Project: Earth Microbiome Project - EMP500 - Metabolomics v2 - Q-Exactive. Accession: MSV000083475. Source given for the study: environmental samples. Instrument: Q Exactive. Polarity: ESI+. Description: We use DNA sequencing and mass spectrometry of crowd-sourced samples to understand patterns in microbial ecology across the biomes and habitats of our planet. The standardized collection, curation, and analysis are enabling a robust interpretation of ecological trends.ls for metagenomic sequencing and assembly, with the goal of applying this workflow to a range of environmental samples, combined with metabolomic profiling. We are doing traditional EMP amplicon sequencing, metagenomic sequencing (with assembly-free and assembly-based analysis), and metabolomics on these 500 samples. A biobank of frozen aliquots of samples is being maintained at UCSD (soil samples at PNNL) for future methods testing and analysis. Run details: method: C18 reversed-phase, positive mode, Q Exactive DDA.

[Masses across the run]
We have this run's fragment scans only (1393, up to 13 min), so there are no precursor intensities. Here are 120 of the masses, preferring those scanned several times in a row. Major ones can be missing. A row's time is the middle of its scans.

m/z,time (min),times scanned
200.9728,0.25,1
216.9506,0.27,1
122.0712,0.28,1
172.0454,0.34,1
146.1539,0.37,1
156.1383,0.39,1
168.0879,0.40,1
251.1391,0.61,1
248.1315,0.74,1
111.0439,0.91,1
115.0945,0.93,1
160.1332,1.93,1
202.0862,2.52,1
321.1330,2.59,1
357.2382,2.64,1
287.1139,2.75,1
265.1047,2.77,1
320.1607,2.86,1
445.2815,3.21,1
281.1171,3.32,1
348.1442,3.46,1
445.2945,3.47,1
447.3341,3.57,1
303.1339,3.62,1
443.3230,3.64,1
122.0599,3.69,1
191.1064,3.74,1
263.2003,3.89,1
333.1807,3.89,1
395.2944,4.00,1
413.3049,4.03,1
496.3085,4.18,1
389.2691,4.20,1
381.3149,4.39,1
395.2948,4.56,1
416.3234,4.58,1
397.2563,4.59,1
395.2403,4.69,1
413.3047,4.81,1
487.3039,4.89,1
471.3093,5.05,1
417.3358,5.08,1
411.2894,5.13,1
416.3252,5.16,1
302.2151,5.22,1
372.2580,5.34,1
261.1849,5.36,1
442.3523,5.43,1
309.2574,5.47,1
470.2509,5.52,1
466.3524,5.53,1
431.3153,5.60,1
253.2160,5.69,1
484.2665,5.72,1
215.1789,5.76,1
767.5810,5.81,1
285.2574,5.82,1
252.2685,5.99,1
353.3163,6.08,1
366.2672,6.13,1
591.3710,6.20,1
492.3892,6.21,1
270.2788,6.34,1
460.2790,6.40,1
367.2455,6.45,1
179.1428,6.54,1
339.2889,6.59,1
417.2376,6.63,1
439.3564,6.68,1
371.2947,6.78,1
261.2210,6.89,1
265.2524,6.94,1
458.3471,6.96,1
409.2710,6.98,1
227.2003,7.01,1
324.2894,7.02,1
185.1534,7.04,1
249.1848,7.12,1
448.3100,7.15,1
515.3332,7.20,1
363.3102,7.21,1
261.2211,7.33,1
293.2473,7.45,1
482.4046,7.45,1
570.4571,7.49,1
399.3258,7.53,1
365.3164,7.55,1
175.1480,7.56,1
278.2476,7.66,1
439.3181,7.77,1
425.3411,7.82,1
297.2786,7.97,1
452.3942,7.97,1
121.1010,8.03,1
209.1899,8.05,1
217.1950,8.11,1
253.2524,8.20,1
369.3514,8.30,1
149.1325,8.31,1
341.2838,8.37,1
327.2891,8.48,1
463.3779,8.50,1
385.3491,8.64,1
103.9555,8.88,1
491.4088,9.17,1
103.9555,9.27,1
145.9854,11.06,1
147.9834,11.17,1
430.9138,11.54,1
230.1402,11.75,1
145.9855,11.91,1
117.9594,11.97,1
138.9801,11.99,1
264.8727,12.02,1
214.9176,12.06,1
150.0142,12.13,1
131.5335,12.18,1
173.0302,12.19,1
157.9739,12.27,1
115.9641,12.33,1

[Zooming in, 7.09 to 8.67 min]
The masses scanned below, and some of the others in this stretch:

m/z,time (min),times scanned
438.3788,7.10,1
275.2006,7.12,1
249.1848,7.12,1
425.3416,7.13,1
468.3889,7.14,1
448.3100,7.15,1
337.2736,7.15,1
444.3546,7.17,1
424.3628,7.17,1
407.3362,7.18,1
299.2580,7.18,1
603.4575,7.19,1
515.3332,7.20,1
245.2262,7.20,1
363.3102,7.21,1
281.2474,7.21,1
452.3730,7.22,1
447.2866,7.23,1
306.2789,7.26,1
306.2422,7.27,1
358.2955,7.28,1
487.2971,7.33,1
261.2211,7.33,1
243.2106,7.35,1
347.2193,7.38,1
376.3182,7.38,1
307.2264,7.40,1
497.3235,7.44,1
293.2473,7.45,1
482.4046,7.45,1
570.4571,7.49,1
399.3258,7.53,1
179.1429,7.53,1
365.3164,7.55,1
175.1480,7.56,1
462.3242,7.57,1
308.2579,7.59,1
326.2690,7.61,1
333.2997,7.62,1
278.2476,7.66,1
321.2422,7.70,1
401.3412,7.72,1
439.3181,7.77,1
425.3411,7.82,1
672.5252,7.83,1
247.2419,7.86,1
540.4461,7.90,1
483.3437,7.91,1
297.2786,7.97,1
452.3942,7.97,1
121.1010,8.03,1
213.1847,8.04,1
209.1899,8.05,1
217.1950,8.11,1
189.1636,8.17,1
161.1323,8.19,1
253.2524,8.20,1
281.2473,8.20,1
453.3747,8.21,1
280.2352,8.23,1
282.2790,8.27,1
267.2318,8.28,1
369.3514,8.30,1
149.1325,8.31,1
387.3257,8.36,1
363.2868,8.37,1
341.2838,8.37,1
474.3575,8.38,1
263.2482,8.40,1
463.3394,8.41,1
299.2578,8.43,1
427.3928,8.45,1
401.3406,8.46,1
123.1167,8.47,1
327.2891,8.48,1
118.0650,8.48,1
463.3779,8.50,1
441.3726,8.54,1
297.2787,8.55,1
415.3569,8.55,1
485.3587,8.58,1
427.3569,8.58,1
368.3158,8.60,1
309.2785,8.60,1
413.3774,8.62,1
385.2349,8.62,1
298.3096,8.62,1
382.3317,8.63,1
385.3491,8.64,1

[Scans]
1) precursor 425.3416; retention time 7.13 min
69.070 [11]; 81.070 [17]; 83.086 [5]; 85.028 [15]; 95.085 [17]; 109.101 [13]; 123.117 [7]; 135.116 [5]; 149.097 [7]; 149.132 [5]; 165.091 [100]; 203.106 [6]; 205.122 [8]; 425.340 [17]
[M+H]+ of C29H44O2; a weak lead is alpha-Tocotrienol, CC(C)=CCCC(C)=CCCC(C)=CCCC1(C)CCc2c(C)c(O)c(C)c(C)c2O1 or something close to it.
Candidates for C29H44O2 [M+H]+, with the chance of each: alpha-Tocotrienol, CC(C)=CCCC(C)=CCCC(C)=CCCC1(C)CCc2c(C)c(O)c(C)c(C)c2O1 0.38 | C=CC(=C(C)CCC=C(C)CCCC(C)C)C1(C)CCc2c(C)c(O)c(C)c(C)c2O1 0.03 | other 0.59
Fragment ions: 69.070 C5H9+ | 81.070 C6H9+ | 83.086 C6H11+ | 85.028 C4H5O2+ | 95.085 C7H11+ | 109.101 C8H13+ | 123.117 C9H15+ | 149.097 C10H13O+ | 149.132 C11H17+ | 165.091 C10H13O2+ | 203.106 C13H15O2+ | 205.122 C13H17O2+ | 425.340 precursor

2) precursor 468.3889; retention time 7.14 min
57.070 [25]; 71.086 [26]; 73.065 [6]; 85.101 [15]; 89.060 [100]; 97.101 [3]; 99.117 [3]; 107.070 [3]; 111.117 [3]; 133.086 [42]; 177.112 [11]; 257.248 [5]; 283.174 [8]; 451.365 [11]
[M+NH4]+ of C24H50O7; a weak lead is Hexaethylene glycol monododecyl ether, CCCCCCCCCCCCOCCOCCOCCOCCOCCOCCO or something close to it. Class: Organooxygen compounds.
Fragment ions: 57.070 C4H9+ | 71.086 C5H11+ | 73.065 C4H9O+ | 85.101 C6H13+ | 257.248 C16H33O2+ | 283.174 C12H27O7+

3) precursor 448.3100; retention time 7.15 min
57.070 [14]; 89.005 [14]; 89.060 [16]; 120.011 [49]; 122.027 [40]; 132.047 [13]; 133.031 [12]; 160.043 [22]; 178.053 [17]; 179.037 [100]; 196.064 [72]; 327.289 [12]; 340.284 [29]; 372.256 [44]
Tentative composition C23H46NO5S+. This ion alone may not settle the call.
Fragment ions: 57.070 C4H9+ | 89.005 C3H5OS+ | 120.011 C3H6NO2S+ | 122.027 C3H8NO2S+ | 132.047 C5H10NOS+ | 133.031 C5H9O2S+ | 160.043 C6H10NO2S+ | 178.053 C6H12NO3S+ | 179.037 C6H11O4S+ | 196.064 C6H14NO4S+ | 327.289 C20H39O3+ | 340.284 C20H38NO3+ | 372.256 C20H38NO3S+

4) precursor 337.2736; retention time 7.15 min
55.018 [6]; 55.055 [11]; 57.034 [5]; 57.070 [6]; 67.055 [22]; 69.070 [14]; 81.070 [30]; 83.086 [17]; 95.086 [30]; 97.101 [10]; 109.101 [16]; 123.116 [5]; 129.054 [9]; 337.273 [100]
Tentatively the lipid MG 18:2 (C21H38O4, [M+H-H2O]+).
Fragment ions: 55.018 C3H3O+ | 55.055 C4H7+ | 57.034 C3H5O+ | 57.070 C4H9+ | 67.055 C5H7+ | 69.070 C5H9+ | 81.070 C6H9+ | 83.086 C6H11+ | 95.086 C7H11+ | 97.101 C7H13+ | 109.101 C8H13+ | 123.116 C9H15+ | 129.054 C6H9O3+ | 337.273 precursor

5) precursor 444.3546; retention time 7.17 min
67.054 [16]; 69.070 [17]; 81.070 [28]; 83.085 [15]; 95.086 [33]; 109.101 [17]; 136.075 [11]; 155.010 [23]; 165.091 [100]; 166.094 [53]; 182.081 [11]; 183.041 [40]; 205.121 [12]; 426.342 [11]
Composition C29H47O3+; not identified further. What was isolated is the M+1 isotope of that ion.

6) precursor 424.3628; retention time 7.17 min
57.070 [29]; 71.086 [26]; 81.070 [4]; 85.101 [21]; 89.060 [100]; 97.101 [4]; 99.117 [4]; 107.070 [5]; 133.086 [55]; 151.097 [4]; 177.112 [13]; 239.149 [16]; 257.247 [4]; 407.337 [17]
[M+NH4]+ of C22H46O6; a weak lead is Laureth-5, CCCCCCCCCCCCOCCOCCOCCOCCOCCO or something close to it.
Fragment ions: 57.070 C4H9+ | 71.086 C5H11+ | 81.070 C6H9+ | 85.101 C6H13+ | 97.101 C7H13+ | 99.117 C7H15+ | 107.070 C4H11O3+ | 151.097 C6H15O4+ | 239.149 C10H23O6+ | 407.337 C22H47O6+

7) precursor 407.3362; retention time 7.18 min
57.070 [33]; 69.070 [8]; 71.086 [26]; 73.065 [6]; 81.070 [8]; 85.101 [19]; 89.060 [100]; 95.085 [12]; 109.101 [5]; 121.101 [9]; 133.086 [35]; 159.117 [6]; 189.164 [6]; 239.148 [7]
Comes out with scan 6, and the two masses fit one molecule, C22H46O6, as [M+NH4]+ there and [M+H]+ here. Level 3: C22H46O6 | [M+H]+ | Laureth-5 or isomer | CCCCCCCCCCCCOCCOCCOCCOCCOCCO The spectrum does not place double bonds or branches.
Fragment ions: 57.070 C4H9+ | 69.070 C5H9+ | 71.086 C5H11+ | 73.065 C4H9O+ | 85.101 C6H13+

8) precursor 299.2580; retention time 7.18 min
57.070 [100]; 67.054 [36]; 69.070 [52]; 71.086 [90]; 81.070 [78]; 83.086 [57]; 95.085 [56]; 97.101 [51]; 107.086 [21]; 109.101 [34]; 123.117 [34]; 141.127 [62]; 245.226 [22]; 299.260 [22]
Likely formula C18H34O3 ([M+H]+, ion C18H35O3+).
Fragment ions: 57.070 C4H9+ | 67.054 C5H7+ | 69.070 C5H9+ | 71.086 C5H11+ | 81.070 C6H9+ | 83.086 C6H11+ | 95.085 C7H11+ | 97.101 C7H13+ | 107.086 C8H11+ | 109.101 C8H13+ | 123.117 C9H15+ | 141.127 C9H17O+ | 245.226 C18H29+ | 299.260 precursor

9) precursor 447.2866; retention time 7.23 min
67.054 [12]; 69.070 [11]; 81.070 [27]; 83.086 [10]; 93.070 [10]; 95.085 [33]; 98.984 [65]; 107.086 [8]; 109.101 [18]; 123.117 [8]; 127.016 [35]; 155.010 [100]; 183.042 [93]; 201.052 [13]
Composition C28H40NaO3+; not identified further. This ion alone may not settle the call.
Fragment ions: 67.054 C5H7+ | 69.070 C5H9+ | 81.070 C6H9+ | 83.086 C6H11+ | 93.070 C7H9+ | 95.085 C7H11+ | 107.086 C8H11+ | 109.101 C8H13+ | 123.117 C9H15+ | 127.016 C7H4NaO+ | 183.042 C10H8NaO2+ | 201.052 C10H10NaO3+

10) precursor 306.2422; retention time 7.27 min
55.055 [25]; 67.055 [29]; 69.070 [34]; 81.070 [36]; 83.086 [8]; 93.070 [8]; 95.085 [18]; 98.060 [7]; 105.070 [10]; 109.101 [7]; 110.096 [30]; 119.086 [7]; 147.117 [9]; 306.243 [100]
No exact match. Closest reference: FA 18:4 ([M+H]+ 277.2162), shifted by +29.0265 (+CH3N). Ion C19H32NO2+, neutral C19H31NO2. Treat the relationship as a lead only.
Fragment ions: 55.055 C4H7+ | 67.055 C5H7+ | 69.070 C5H9+ | 81.070 C6H9+ | 83.086 C6H11+ | 93.070 C7H9+ | 95.085 C7H11+ | 105.070 C8H9+ | 109.101 C8H13+ | 110.096 C7H12N+ | 119.086 C9H11+ | 147.117 C11H15+ | 306.243 precursor

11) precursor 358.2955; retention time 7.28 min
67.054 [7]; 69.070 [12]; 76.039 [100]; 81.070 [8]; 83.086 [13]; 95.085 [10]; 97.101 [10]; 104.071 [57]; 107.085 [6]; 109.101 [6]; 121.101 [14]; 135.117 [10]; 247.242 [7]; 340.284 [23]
Composition C20H40NO4+; not identified further. Class: Carboxylic acids and derivatives.
Fragment ions: 67.054 C5H7+ | 69.070 C5H9+ | 76.039 C2H6NO2+ | 81.070 C6H9+ | 83.086 C6H11+ | 95.085 C7H11+ | 97.101 C7H13+ | 104.071 C4H10NO2+ | 107.085 C8H11+ | 109.101 C8H13+ | 247.242 C18H31+ | 340.284 C20H38NO3+

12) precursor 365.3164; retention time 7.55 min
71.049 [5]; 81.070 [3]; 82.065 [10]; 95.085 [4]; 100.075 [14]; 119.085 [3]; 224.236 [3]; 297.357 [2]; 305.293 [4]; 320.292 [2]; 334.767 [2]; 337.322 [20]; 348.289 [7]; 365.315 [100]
Formula C22H40N2O2 ([M+H]+), rings plus double bonds: 4. No structure assigned.
Fragment ions: 71.049 C4H7O+ | 81.070 C6H9+ | 82.065 C5H8N+ | 95.085 C7H11+ | 100.075 C5H10NO+ | 119.085 C9H11+ | 337.322 C21H41N2O+ | 348.289 C22H38NO2+ | 365.315 precursor

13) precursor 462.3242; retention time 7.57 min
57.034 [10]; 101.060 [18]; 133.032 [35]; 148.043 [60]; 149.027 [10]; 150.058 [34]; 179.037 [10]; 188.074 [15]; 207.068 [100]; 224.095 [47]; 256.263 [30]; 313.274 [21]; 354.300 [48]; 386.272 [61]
Tentative composition C24H48NO5S+.
Fragment ions: 57.034 C3H5O+ | 101.060 C5H9O2+ | 133.032 C5H9O2S+ | 148.043 C5H10NO2S+ | 149.027 C5H9O3S+ | 150.058 C5H12NO2S+ | 179.037 C6H11O4S+ | 188.074 C8H14NO2S+ | 207.068 C8H15O4S+ | 224.095 C8H18NO4S+ | 256.263 C16H34NO+ | 313.274 C19H37O3+ | 354.300 C21H40NO3+ | 386.272 C21H40NO3S+

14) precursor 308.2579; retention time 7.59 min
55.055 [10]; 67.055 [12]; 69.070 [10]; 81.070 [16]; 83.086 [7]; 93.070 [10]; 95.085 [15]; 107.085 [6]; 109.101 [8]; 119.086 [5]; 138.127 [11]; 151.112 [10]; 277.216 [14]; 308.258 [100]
Tentative composition C19H34NO2+.
Fragment ions: 55.055 C4H7+ | 67.055 C5H7+ | 69.070 C5H9+ | 81.070 C6H9+ | 83.086 C6H11+ | 93.070 C7H9+ | 95.085 C7H11+ | 107.085 C8H11+ | 109.101 C8H13+ | 119.086 C9H11+ | 138.127 C9H16N+ | 151.112 C10H15O+ | 277.216 C18H29O2+ | 308.258 precursor

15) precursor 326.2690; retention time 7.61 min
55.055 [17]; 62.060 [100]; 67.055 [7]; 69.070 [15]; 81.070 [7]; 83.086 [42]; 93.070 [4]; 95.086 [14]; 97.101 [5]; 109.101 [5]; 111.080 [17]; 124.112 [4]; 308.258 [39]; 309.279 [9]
Tentatively the lipid NAE 17:2;O (C19H35NO3, [M+H]+).
Fragment ions: 55.055 C4H7+ | 62.060 C2H8NO+ | 67.055 C5H7+ | 69.070 C5H9+ | 81.070 C6H9+ | 83.086 C6H11+ | 93.070 C7H9+ | 95.086 C7H11+ | 97.101 C7H13+ | 109.101 C8H13+ | 111.080 C7H11O+ | 124.112 C8H14N+ | 308.258 C19H34NO2+

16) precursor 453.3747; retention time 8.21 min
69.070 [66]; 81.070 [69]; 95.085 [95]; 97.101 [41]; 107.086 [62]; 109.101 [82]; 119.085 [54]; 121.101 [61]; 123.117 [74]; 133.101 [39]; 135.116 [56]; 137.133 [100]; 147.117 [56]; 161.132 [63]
Composition C31H49O2+; not identified further.
Fragment ions: 69.070 C5H9+ | 81.070 C6H9+ | 95.085 C7H11+ | 97.101 C7H13+ | 107.086 C8H11+ | 109.101 C8H13+ | 119.085 C9H11+ | 123.117 C9H15+ | 133.101 C10H13+ | 137.133 C10H17+ | 147.117 C11H15+ | 161.132 C12H17+

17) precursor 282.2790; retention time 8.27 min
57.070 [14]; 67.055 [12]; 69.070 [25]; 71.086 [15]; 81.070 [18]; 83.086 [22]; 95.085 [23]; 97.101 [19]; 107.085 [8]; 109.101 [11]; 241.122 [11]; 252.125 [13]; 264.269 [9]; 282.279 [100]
Composition C18H36NO+; not identified further.
Fragment ions: 57.070 C4H9+ | 67.055 C5H7+ | 69.070 C5H9+ | 71.086 C5H11+ | 81.070 C6H9+ | 83.086 C6H11+ | 95.085 C7H11+ | 97.101 C7H13+ | 107.085 C8H11+ | 109.101 C8H13+ | 264.269 C18H34N+ | 282.279 precursor

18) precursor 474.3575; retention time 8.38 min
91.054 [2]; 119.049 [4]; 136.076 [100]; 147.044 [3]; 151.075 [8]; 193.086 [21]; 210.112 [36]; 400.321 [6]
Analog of FA 18:1 amide of tyrosine; mass difference +28.0313, +C2H4. Formula C29H47NO4, [M+H]+. Suggests C2H4 more (chain two carbons longer, or two methyls). The scaffold is a hypothesis.
Fragment ions: 91.054 C7H7+ | 119.049 C8H7O+ | 136.076 C8H10NO+ | 147.044 C9H7O2+ | 151.075 C9H11O2+ | 193.086 C11H13O3+ | 210.112 C11H16NO3+

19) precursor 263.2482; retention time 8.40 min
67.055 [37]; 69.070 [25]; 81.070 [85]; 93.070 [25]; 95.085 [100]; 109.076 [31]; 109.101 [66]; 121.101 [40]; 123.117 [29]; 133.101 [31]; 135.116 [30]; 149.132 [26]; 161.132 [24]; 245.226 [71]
By mass alone: 161.132 C12H17+, 149.132 C11H17+, 133.101 C10H13+, 123.117 C9H15+, 109.101 C8H13+, 109.076 C6H9N2+, 95.085 C7H11+, 93.070 C7H9+, 81.070 C6H9+, 69.070 C5H9+, 67.055 C5H7+. No formula scored well. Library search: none.

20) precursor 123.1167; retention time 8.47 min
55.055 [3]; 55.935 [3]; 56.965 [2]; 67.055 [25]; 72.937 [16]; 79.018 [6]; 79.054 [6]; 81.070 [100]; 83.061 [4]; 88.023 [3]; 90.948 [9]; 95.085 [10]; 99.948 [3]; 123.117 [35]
Composition C9H15+; not identified further.
Fragment ions: 67.055 C5H7+ | 79.054 C6H7+ | 81.070 C6H9+ | 95.085 C7H11+ | 123.117 precursor

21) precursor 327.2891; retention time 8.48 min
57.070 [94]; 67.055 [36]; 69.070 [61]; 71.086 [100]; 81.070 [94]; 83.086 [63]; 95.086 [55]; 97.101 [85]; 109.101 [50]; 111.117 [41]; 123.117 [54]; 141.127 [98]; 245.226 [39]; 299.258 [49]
Composition C20H39O3+; not identified further.
Fragment ions: 57.070 C4H9+ | 67.055 C5H7+ | 69.070 C5H9+ | 71.086 C5H11+ | 81.070 C6H9+ | 83.086 C6H11+ | 95.086 C7H11+ | 97.101 C7H13+ | 109.101 C8H13+ | 111.117 C8H15+ | 123.117 C9H15+ | 141.127 C9H17O+ | 245.226 C18H29+ | 299.258 C18H35O3+

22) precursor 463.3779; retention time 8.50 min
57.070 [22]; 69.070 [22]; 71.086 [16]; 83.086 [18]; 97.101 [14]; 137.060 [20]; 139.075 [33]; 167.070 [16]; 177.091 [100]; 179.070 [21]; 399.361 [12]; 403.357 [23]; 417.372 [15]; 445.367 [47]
Composition C29H51O4+; not identified further.
Fragment ions: 57.070 C4H9+ | 69.070 C5H9+ | 71.086 C5H11+ | 83.086 C6H11+ | 97.101 C7H13+ | 137.060 C8H9O2+ | 139.075 C8H11O2+ | 167.070 C9H11O3+ | 177.091 C11H13O2+ | 179.070 C10H11O3+ | 403.357 C27H47O2+ | 417.372 C28H49O2+ | 445.367 C29H49O3+

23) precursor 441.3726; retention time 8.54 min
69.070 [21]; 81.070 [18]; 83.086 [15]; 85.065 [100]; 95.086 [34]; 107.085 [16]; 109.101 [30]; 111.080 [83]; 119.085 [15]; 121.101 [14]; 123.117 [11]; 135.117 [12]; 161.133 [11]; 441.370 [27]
Composition C30H49O2+; not identified further.
Fragment ions: 69.070 C5H9+ | 81.070 C6H9+ | 83.086 C6H11+ | 85.065 C5H9O+ | 95.086 C7H11+ | 107.085 C8H11+ | 109.101 C8H13+ | 111.080 C7H11O+ | 119.085 C9H11+ | 123.117 C9H15+ | 161.133 C12H17+ | 441.370 precursor

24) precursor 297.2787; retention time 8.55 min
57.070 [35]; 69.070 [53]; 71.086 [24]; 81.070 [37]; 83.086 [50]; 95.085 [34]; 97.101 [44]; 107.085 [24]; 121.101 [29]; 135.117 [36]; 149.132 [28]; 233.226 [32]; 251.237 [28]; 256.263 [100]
Composition C19H37O2+; not identified further.
Fragment ions: 57.070 C4H9+ | 69.070 C5H9+ | 71.086 C5H11+ | 81.070 C6H9+ | 83.086 C6H11+ | 95.085 C7H11+ | 97.101 C7H13+ | 107.085 C8H11+ | 149.132 C11H17+ | 233.226 C17H29+ | 251.237 C17H31O+

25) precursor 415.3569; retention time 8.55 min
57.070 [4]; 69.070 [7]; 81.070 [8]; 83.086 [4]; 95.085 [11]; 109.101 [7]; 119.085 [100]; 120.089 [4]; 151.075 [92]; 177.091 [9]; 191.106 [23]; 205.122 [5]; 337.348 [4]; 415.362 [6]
Composition C28H47O2+; not identified further.
Fragment ions: 57.070 C4H9+ | 69.070 C5H9+ | 81.070 C6H9+ | 83.086 C6H11+ | 95.085 C7H11+ | 109.101 C8H13+ | 119.085 C9H11+ | 151.075 C9H11O2+ | 177.091 C11H13O2+ | 191.106 C12H15O2+ | 205.122 C13H17O2+

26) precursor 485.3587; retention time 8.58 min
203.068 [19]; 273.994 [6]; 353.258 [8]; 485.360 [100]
Likely formula C29H50O4 ([M+Na]+, ion C29H50NaO4+). This ion alone may not settle the call.
Fragment ions: 203.068 C10H12NaO3+ | 485.360 precursor

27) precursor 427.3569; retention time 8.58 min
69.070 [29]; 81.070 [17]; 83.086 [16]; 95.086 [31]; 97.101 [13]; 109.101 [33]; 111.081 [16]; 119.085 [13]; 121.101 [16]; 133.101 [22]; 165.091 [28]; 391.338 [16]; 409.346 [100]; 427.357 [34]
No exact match. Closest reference: cholestan-6-oxo-3,5-diol (LMST01010126), CC(C)CCCC(C)C1CCC2C3CC(=O)C4(O)CC(O)CCC4(C)C3CCC12C ([M+H-H2O]+ 401.3414), shifted by +26.0157 (+C2H2). Ion formula C29H47O2+. Reads as C2H2 more (two carbons and a double bond). Treat the relationship as a lead only.
Fragment ions: 69.070 C5H9+ | 81.070 C6H9+ | 83.086 C6H11+ | 95.086 C7H11+ | 97.101 C7H13+ | 109.101 C8H13+ | 119.085 C9H11+ | 133.101 C10H13+ | 409.346 C29H45O+ | 427.357 precursor

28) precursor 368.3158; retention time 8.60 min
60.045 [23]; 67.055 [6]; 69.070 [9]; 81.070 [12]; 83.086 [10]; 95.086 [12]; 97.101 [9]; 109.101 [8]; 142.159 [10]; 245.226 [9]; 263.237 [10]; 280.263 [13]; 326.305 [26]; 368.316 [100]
Tentative composition C22H42NO3+.
Fragment ions: 60.045 C2H6NO+ | 67.055 C5H7+ | 69.070 C5H9+ | 81.070 C6H9+ | 83.086 C6H11+ | 95.086 C7H11+ | 97.101 C7H13+ | 109.101 C8H13+ | 142.159 C9H20N+ | 263.237 C18H31O+ | 280.263 C18H34NO+ | 326.305 C20H40NO2+ | 368.316 precursor

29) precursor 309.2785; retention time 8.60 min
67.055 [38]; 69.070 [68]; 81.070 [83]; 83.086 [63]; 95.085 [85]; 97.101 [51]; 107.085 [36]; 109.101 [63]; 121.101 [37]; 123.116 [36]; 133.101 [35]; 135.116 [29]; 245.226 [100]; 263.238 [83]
C20H36O2, seen as [M+H]+: FA 18:2 ethyl ester.
Fragment ions: 81.070 C6H9+ | 83.086 C6H11+ | 95.085 C7H11+ | 97.101 C7H13+ | 107.085 C8H11+ | 109.101 C8H13+ | 123.116 C9H15+ | 133.101 C10H13+ | 245.226 C18H29+ | 263.238 C18H31O+

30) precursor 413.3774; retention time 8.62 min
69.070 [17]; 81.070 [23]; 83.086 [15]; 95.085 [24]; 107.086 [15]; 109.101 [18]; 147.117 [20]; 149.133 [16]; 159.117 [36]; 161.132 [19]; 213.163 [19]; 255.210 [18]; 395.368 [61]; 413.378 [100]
Composition C29H49O+; not identified further.
Fragment ions: 69.070 C5H9+ | 81.070 C6H9+ | 83.086 C6H11+ | 95.085 C7H11+ | 107.086 C8H11+ | 109.101 C8H13+ | 147.117 C11H15+ | 149.133 C11H17+ | 159.117 C12H15+ | 161.132 C12H17+ | 213.163 C16H21+ | 255.210 C19H27+ | 395.368 C29H47+ | 413.378 precursor

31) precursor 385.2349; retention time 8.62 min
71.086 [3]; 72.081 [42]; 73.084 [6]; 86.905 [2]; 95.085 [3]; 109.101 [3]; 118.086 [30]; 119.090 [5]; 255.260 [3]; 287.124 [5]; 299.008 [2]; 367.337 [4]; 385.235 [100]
Tentative composition C22H34NaO4+. A better scan would help confirm this.

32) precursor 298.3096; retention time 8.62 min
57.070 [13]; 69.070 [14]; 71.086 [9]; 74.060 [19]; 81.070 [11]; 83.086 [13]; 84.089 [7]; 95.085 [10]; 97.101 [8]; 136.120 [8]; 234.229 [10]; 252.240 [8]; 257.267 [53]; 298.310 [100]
By mass alone: 97.101 C7H13+, 95.085 C7H11+, 83.086 C6H11+, 81.070 C6H9+, 74.060 C3H8NO+, 71.086 C5H11+, 69.070 C5H9+, 57.070 C4H9+. No formula scored well. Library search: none.

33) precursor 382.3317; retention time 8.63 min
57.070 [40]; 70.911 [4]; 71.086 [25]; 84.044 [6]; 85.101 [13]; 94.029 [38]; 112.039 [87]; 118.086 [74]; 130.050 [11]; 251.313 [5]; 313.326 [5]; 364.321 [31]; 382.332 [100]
Likely formula C23H43NO3 ([M+H]+, ion C23H44NO3+).
Fragment ions: 57.070 C4H9+ | 71.086 C5H11+ | 84.044 C4H6NO+ | 85.101 C6H13+ | 94.029 C5H4NO+ | 112.039 C5H6NO2+ | 118.086 C5H12NO2+ | 130.050 C5H8NO3+ | 364.321 C23H42NO2+ | 382.332 precursor

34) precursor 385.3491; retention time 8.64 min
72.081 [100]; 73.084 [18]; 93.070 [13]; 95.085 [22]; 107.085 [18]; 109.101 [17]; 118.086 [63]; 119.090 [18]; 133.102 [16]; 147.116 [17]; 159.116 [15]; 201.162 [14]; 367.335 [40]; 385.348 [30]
Tentative composition C23H46NO3+. What was isolated is the M+1 isotope of that ion.

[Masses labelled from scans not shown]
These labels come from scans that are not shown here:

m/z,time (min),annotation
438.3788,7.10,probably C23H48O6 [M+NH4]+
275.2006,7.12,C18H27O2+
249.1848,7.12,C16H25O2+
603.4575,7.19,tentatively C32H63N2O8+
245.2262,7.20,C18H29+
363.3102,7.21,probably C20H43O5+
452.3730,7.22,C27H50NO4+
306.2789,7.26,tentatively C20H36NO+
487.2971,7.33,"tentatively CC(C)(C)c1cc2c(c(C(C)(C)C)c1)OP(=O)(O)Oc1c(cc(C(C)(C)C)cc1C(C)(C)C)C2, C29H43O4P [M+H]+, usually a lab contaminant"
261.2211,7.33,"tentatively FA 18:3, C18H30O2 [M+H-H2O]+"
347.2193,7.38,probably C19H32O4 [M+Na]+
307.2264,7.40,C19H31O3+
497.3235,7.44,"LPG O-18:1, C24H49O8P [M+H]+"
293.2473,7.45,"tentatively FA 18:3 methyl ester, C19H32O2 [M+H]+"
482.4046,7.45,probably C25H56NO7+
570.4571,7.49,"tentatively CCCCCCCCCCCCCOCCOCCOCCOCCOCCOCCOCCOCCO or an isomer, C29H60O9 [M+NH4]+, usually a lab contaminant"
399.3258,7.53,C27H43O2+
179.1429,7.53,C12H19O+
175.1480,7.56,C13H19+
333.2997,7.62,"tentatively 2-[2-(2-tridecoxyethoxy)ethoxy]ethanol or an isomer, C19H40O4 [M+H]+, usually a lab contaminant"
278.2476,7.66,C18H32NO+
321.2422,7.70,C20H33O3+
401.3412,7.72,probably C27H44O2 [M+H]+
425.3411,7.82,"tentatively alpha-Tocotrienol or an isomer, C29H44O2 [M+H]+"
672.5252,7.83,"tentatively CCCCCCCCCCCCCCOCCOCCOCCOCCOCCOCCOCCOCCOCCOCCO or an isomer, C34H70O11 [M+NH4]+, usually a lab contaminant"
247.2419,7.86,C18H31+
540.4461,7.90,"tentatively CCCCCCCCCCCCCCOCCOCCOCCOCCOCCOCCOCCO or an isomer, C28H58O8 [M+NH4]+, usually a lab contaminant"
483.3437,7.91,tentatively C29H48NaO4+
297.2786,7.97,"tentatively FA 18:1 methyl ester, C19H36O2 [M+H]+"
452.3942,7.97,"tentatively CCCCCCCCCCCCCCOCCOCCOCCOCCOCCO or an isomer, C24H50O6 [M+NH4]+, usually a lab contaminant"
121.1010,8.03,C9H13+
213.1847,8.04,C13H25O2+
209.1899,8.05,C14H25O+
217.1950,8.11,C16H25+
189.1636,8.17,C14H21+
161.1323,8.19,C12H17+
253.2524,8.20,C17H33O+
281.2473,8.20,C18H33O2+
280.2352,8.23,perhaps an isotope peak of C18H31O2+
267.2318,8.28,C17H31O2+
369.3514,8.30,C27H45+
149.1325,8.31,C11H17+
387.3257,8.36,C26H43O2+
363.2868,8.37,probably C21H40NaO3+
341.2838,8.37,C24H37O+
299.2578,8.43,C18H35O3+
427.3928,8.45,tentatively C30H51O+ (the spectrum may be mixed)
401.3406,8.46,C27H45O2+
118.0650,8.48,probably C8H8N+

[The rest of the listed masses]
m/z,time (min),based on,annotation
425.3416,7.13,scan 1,"tentatively alpha-Tocotrienol or an isomer, C29H44O2 [M+H]+"
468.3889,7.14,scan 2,"tentatively Hexaethylene glycol monododecyl ether or an isomer, C24H50O7 [M+NH4]+, usually a lab contaminant"
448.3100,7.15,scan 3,tentatively C23H46NO5S+
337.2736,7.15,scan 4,"tentatively MG 18:2, C21H38O4 [M+H-H2O]+"
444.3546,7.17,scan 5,perhaps an isotope peak of C29H47O3+
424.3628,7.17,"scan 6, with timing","probably [M+NH4]+ of the molecule that gives 407.3362 (tentatively Laureth-5 or an isomer), usually a lab contaminant"
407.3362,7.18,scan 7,"tentatively Laureth-5 or an isomer, C22H46O6 [M+H]+, usually a lab contaminant"
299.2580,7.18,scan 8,probably C18H34O3 [M+H]+
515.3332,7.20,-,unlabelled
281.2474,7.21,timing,probably [M+H-H2O]+ of the molecule that gives 299.2580 (C18H34O3)
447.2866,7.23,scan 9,probably C28H40NaO3+
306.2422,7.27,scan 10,probably C19H31NO2 [M+H]+
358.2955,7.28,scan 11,C20H40NO4+
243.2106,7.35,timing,probably [M+H-2H2O]+ of the molecule that gives 261.2211 (tentatively FA 18:3)
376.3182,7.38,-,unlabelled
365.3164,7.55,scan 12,probably C22H40N2O2 [M+H]+
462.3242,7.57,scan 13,tentatively C24H48NO5S+
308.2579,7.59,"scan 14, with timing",probably [M+H-H2O]+ of the molecule that gives 326.2690 (tentatively NAE 17:2;O)
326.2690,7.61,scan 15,"tentatively NAE 17:2;O, C19H35NO3 [M+H]+"
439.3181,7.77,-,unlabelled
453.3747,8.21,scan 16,C31H49O2+
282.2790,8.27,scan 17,C18H36NO+
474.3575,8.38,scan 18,probably C29H47NO4 [M+H]+
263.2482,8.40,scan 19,unlabelled
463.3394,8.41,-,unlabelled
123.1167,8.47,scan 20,C9H15+
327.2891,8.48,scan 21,C20H39O3+
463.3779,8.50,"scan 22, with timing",probably [M+H]+ of the molecule that gives 485.3587 (C29H50O4)
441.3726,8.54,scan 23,C30H49O2+
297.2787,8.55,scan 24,C19H37O2+
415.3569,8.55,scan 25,C28H47O2+
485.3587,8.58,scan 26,probably C29H50O4 [M+Na]+
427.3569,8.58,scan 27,C29H47O2+
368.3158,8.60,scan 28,tentatively C22H42NO3+
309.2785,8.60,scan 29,"putatively FA 18:2 ethyl ester, C20H36O2 [M+H]+"
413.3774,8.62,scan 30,C29H49O+
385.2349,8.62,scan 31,tentatively C22H34NaO4+
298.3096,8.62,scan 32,unlabelled
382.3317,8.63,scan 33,probably C23H43NO3 [M+H]+
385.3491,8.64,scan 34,perhaps an isotope peak of C23H46NO3+

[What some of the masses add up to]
- At 7.18 min, 2 masses probably come from one molecule, tentatively Laureth-5 or an isomer (C22H46O6), usually a lab contaminant: 407.3362 [M+H]+ and 424.3628 [M+NH4]+.
- At 7.18 min, 2 masses probably come from one molecule, C18H34O3: 299.2580 [M+H]+ and 281.2474 [M+H-H2O]+.
- At 7.33 min, 2 masses probably come from one molecule, tentatively FA 18:3 (C18H30O2): 261.2211 [M+H-H2O]+ and 243.2106 [M+H-2H2O]+.
- At 7.61 min, 2 masses probably come from one molecule, tentatively NAE 17:2;O (C19H35NO3): 326.2690 [M+H]+ and 308.2579 [M+H-H2O]+.
- At 8.58 min, 2 masses probably come from one molecule, C29H50O4: 485.3587 [M+Na]+ and 463.3779 [M+H]+.